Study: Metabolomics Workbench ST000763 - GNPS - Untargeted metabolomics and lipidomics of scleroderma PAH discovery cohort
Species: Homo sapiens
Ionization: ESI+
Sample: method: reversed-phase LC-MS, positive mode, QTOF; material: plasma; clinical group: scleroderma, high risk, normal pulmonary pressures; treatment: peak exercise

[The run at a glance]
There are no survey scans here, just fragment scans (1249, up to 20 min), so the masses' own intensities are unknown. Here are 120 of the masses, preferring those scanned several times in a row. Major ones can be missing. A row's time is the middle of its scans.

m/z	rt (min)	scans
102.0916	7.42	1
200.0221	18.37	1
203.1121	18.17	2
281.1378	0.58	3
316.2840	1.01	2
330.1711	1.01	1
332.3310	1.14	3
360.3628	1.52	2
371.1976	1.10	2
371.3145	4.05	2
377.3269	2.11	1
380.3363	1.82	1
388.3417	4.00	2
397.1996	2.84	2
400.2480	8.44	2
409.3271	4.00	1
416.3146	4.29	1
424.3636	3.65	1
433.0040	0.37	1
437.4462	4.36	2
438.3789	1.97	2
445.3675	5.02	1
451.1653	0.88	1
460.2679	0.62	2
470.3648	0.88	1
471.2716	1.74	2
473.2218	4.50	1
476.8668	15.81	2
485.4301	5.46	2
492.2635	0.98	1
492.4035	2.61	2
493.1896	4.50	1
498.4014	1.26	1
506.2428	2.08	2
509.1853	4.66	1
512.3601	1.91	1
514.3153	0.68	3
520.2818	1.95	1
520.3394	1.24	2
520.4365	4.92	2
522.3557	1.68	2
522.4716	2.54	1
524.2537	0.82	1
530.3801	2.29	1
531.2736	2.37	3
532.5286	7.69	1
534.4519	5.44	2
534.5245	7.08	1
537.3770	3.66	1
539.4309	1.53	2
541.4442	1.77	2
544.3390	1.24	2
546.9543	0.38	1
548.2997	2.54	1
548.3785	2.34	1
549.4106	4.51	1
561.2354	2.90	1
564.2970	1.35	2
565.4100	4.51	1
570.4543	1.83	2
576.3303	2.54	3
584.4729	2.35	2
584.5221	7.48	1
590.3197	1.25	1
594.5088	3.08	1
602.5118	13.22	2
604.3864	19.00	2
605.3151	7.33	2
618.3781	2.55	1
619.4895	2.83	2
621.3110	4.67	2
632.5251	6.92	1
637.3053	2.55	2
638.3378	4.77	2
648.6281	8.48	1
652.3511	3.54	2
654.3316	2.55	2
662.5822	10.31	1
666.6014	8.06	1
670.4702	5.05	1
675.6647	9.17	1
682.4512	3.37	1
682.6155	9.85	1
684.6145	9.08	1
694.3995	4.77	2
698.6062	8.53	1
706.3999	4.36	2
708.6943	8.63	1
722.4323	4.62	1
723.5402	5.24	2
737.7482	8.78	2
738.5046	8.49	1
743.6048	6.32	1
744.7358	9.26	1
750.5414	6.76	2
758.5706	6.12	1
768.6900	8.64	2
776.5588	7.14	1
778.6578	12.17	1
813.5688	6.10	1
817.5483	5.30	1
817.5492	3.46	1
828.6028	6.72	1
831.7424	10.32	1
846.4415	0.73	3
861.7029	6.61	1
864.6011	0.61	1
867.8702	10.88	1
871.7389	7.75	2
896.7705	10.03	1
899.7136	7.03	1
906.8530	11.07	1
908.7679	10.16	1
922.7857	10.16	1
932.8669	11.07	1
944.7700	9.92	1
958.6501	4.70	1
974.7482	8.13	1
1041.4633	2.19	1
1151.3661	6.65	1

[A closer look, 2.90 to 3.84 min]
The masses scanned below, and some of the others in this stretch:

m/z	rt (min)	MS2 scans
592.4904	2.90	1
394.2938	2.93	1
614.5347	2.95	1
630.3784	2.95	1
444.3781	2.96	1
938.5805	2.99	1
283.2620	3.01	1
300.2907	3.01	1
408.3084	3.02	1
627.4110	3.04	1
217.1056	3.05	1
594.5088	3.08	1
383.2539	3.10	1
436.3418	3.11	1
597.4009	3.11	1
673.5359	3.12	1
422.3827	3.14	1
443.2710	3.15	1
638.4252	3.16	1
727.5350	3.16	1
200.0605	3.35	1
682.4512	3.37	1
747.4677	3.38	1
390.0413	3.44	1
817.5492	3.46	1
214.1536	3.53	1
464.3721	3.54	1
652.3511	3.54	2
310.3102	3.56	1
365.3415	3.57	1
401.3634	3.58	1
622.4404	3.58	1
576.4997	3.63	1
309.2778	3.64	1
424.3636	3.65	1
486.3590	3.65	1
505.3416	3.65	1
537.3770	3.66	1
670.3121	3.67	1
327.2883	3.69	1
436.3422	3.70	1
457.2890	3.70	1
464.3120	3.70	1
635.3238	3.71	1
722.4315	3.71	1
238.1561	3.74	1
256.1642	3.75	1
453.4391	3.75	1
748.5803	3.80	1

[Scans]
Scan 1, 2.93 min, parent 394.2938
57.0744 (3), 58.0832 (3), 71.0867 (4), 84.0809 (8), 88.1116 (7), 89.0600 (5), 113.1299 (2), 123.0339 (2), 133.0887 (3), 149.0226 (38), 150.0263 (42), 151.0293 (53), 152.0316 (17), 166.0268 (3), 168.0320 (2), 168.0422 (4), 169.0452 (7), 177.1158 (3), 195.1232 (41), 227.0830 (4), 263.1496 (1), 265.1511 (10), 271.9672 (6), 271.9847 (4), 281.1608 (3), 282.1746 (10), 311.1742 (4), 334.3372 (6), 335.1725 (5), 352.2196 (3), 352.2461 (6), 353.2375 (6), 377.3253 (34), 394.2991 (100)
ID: Mass differences fit C3H6 to 352.2461. Small ions: 89.0600 C4H9O2+, 88.1116 C5H14N+, 84.0809 C5H10N+. No confident formula. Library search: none.

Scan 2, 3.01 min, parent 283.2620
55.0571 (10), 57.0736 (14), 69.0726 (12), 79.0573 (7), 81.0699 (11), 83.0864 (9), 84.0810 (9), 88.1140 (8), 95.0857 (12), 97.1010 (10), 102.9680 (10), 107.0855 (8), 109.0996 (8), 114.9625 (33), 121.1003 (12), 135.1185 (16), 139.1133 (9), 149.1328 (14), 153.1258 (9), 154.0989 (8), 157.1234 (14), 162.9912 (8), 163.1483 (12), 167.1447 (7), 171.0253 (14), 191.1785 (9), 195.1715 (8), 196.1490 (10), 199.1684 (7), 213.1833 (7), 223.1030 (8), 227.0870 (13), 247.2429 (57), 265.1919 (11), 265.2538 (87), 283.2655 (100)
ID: Composition C18H35O2+; not identified further. Class: Fatty Acyls.
Peak formulas, by exact mass: 81.0699 C6H9+; 83.0864 C6H11+; 95.0857 C7H11+; 97.1010 C7H13+; 107.0855 C8H11+; 121.1003 C9H13+; 149.1328 C11H17+; 157.1234 C9H17O2+; 199.1684 C12H23O2+; 247.2429 C18H31+; 265.2538 C18H33O+; 283.2655 C18H35O2+ (precursor)

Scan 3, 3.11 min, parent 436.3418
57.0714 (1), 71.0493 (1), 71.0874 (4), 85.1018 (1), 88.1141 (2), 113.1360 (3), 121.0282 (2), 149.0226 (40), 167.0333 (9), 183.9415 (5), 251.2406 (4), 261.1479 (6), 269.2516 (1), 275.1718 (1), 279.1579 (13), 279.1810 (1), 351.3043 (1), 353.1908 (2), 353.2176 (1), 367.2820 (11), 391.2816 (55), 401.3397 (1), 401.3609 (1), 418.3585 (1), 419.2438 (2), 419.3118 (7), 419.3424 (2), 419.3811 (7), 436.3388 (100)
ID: Ion C26H46NO4+, likely [M+NH4]+ of C26H42O4; structure open. Class: Benzene and substituted derivatives.
Peak formulas, by exact mass: 149.0226 C8H5O3+; 167.0333 C8H7O4+; 279.1579 C16H23O4+; 367.2820 C22H39O4+; 391.2816 C24H39O4+; 436.3388 C26H46NO4+ (precursor)

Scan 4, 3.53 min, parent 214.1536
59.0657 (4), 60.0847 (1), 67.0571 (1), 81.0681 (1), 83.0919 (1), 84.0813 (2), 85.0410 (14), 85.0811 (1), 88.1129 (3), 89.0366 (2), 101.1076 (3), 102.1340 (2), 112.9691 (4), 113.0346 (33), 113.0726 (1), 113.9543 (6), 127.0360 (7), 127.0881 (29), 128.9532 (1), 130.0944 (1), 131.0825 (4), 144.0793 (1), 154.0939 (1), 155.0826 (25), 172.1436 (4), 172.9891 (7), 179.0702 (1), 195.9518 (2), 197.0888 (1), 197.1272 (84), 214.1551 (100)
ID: Tentative composition C10H20N3O2+.
Peak formulas, by exact mass: 88.1129 C5H14N+; 113.0346 C4H5N2O2+; 131.0825 C5H11N2O2+; 155.0826 C7H11N2O2+; 172.1436 C8H18N3O+; 197.1272 C10H17N2O2+; 214.1551 C10H20N3O2+ (precursor)

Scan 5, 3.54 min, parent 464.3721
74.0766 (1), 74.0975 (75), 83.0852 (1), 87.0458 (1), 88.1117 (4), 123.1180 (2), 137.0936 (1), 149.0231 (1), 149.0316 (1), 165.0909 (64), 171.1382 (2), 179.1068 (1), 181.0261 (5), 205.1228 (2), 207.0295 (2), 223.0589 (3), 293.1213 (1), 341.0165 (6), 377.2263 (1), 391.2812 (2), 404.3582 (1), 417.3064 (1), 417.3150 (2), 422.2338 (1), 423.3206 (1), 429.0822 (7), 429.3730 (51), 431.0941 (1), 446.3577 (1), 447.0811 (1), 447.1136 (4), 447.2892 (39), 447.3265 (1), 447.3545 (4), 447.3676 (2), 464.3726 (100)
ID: Tentative composition C28H50NO4+. A better scan would help confirm this.
Peak formulas, by exact mass: 74.0975 C4H12N+; 88.1117 C5H14N+; 165.0909 C10H13O2+; 464.3726 C28H50NO4+ (precursor)

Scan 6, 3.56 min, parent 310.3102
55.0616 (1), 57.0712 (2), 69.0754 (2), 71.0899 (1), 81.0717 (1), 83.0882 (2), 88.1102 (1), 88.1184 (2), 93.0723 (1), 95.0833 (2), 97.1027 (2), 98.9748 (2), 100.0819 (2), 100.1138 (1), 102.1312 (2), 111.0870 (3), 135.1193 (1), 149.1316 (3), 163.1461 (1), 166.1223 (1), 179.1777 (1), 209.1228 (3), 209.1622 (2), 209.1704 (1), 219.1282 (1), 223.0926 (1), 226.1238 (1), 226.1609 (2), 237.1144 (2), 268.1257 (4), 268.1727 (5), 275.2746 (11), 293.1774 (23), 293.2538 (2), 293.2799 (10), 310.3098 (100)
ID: Tentative composition C20H40NO+.

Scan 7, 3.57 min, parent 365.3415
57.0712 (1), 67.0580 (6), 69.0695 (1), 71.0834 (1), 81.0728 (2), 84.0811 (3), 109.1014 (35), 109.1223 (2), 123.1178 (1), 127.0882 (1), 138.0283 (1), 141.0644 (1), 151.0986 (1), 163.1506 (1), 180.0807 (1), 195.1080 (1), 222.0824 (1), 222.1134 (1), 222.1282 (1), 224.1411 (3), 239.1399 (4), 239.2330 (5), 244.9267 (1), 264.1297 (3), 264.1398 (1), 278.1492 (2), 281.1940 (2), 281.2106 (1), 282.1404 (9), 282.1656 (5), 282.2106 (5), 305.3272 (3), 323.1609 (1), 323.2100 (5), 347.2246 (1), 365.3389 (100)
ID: Tentative composition C24H45O2+.

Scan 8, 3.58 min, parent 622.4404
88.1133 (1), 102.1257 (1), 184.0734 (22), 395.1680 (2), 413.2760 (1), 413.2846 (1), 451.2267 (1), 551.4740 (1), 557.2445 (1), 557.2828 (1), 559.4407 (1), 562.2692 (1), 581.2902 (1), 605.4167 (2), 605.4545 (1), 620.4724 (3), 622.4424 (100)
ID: Tentatively the lipid PC 24:0 (C32H65NO8P, [M]+).
Peak formulas, by exact mass: 184.0734 C5H15NO4P+; 605.4167 C32H62O8P+; 622.4424 C32H65NO8P+ (precursor)

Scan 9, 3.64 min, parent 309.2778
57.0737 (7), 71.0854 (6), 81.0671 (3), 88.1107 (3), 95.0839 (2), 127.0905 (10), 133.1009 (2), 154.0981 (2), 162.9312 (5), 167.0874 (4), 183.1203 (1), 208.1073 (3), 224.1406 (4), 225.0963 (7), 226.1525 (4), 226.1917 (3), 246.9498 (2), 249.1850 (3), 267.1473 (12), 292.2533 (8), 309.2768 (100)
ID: Small ions: 71.0854 C5H11+. No confident formula. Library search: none.

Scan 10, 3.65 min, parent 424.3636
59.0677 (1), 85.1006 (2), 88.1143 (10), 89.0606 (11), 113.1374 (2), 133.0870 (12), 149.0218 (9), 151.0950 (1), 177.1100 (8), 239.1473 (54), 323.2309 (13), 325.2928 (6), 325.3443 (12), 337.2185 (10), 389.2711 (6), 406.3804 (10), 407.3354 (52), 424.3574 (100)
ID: Mass differences fit NH3 to 407.3354. Small ions: 89.0606 C4H9O2+. No confident formula. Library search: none.

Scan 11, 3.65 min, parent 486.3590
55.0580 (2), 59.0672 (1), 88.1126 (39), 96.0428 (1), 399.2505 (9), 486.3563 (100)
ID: Small ions: 88.1126 C5H14N+. Ranked ion formulas (unconfirmed): C30H48NO4+ 0.45. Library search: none.

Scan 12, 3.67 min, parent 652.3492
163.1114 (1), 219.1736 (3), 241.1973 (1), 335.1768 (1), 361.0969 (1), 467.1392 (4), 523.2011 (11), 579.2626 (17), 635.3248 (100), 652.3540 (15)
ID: Tentative composition C34H56NO7P2+.
Peak formulas, by exact mass: 523.2011 C26H37O7P2+; 579.2626 C30H45O7P2+; 635.3248 C34H53O7P2+; 652.3540 C34H56NO7P2+ (precursor)

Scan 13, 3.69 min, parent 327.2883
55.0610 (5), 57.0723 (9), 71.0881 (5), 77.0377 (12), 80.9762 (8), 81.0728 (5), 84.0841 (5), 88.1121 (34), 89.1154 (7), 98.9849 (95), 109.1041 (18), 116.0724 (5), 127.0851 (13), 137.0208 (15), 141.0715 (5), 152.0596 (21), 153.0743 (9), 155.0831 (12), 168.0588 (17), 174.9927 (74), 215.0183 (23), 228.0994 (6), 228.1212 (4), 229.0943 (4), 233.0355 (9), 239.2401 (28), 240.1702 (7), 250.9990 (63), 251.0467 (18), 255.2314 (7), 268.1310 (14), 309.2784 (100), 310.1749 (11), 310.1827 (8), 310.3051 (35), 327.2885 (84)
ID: Mass differences fit H2O to 309.2784. Small ions: 88.1121 C5H14N+. No confident formula. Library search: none.

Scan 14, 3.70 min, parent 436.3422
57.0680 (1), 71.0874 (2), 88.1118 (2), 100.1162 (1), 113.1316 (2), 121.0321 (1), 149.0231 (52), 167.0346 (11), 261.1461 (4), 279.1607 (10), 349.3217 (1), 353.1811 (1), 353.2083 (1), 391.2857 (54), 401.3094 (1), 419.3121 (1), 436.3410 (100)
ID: Ion C26H46NO4+, likely [M+NH4]+ of C26H42O4; structure open. Class: Benzene and substituted derivatives.
Peak formulas, by exact mass: 113.1316 C8H17+; 149.0231 C8H5O3+; 167.0346 C8H7O4+; 279.1607 C16H23O4+; 391.2857 C24H39O4+; 436.3410 C26H46NO4+ (precursor)

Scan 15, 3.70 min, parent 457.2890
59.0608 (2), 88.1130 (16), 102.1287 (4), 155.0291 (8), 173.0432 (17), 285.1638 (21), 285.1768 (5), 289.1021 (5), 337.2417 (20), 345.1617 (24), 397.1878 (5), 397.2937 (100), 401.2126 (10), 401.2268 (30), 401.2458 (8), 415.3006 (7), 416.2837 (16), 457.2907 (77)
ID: Mass differences fit C4H8 to 401.2268. Small ions: 88.1130 C5H14N+. No confident formula. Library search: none.

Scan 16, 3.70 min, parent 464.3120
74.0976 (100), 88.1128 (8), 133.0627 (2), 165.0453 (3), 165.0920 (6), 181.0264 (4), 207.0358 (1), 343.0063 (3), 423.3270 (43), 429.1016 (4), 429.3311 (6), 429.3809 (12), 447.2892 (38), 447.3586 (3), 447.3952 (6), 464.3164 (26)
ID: Small ions: 165.0920 C10H13O2+, 88.1128 C5H14N+. No confident formula. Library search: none.

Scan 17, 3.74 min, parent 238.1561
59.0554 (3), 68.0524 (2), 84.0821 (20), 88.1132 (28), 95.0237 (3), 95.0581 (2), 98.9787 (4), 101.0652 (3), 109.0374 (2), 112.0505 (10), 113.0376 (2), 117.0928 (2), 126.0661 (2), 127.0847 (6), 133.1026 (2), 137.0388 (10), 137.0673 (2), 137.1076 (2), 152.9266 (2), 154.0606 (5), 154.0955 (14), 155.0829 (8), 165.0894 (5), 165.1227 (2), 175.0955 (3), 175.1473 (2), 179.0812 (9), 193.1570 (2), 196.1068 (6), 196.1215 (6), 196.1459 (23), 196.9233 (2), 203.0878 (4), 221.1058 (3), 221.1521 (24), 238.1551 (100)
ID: Mass differences fit C2H2O to 196.1459. Small ions: 154.0606 C6H8N3O2+, 137.1076 C8H13N2+, 95.0237 C4H3N2O+, 88.1132 C5H14N+. No confident formula. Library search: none.

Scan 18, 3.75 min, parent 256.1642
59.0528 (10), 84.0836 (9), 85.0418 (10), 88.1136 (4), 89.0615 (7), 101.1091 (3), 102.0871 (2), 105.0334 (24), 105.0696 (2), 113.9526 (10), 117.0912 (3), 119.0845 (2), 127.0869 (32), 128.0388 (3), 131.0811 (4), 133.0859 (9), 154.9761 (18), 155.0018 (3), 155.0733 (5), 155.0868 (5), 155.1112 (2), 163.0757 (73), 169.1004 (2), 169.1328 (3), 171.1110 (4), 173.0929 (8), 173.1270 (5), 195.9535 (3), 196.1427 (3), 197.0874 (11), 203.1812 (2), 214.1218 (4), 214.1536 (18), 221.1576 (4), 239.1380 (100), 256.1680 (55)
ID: Mass differences fit NH3 to 239.1380, C2H2O to 214.1536. Ranked ion formulas (unconfirmed): C12H22N3O3+ 0.88. The first would be C12H21N3O3 as [M+H]+. Assuming C12H22N3O3+: assigned ions: 239.1380 C12H19N2O3+, 214.1536 C10H20N3O2+, 173.0929 C7H13N2O3+, 163.0757 C10H11O2+, 127.0869 C6H11N2O+, 105.0334 C7H5O+. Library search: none.

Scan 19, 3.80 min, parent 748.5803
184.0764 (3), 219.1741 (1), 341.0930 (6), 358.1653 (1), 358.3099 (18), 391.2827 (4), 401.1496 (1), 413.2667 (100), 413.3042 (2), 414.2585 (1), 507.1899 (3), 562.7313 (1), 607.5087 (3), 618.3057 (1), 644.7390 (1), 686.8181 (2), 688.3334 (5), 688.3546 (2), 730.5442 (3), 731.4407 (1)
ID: Ranked ion formulas (unconfirmed): C41H83NO8P+ 0.26. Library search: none.

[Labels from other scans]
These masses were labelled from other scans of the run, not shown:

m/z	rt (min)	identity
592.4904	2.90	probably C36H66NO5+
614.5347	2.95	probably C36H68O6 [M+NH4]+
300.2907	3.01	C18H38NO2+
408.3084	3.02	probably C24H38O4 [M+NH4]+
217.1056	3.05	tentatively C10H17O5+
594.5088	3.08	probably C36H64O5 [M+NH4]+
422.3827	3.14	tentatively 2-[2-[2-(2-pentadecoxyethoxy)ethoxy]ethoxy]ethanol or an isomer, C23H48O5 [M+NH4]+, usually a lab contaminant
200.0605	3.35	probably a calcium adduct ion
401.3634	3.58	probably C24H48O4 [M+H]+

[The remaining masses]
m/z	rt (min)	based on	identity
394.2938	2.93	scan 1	unknown
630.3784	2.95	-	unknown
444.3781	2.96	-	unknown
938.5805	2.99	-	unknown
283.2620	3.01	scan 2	C18H35O2+
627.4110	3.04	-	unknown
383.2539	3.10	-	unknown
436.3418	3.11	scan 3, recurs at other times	probably C26H42O4 [M+NH4]+ (perhaps background, or a peak's tail)
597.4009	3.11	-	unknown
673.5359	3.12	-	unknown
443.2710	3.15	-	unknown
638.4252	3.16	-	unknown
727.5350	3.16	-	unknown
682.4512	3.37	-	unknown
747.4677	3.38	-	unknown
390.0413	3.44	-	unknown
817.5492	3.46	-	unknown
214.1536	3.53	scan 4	tentatively C10H20N3O2+
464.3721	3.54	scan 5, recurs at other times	tentatively C28H50NO4+ (perhaps background, or a peak's tail)
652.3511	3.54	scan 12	tentatively C34H56NO7P2+
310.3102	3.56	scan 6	tentatively C20H40NO+
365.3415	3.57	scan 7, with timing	probably [M+H-2H2O]+ of the molecule that gives 401.3634 (C24H48O4)
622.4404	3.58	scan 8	tentatively PC 24:0, C32H65NO8P [M]+
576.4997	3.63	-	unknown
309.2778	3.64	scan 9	unknown
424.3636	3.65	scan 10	unknown
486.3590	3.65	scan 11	unknown
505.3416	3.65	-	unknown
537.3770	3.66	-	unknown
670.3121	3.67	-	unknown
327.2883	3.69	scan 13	unknown
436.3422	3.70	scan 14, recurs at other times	probably C26H42O4 [M+NH4]+ (perhaps background, or a peak's tail)
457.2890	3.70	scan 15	unknown
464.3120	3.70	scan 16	unknown
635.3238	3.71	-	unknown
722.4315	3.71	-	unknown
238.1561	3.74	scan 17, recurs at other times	unknown (perhaps background, or a peak's tail)
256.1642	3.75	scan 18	unknown
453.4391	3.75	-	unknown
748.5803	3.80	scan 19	unknown

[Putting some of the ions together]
- At 3.58 min, 2 masses probably come from one molecule, C24H48O4: 401.3634 [M+H]+ and 365.3415 [M+H-2H2O]+.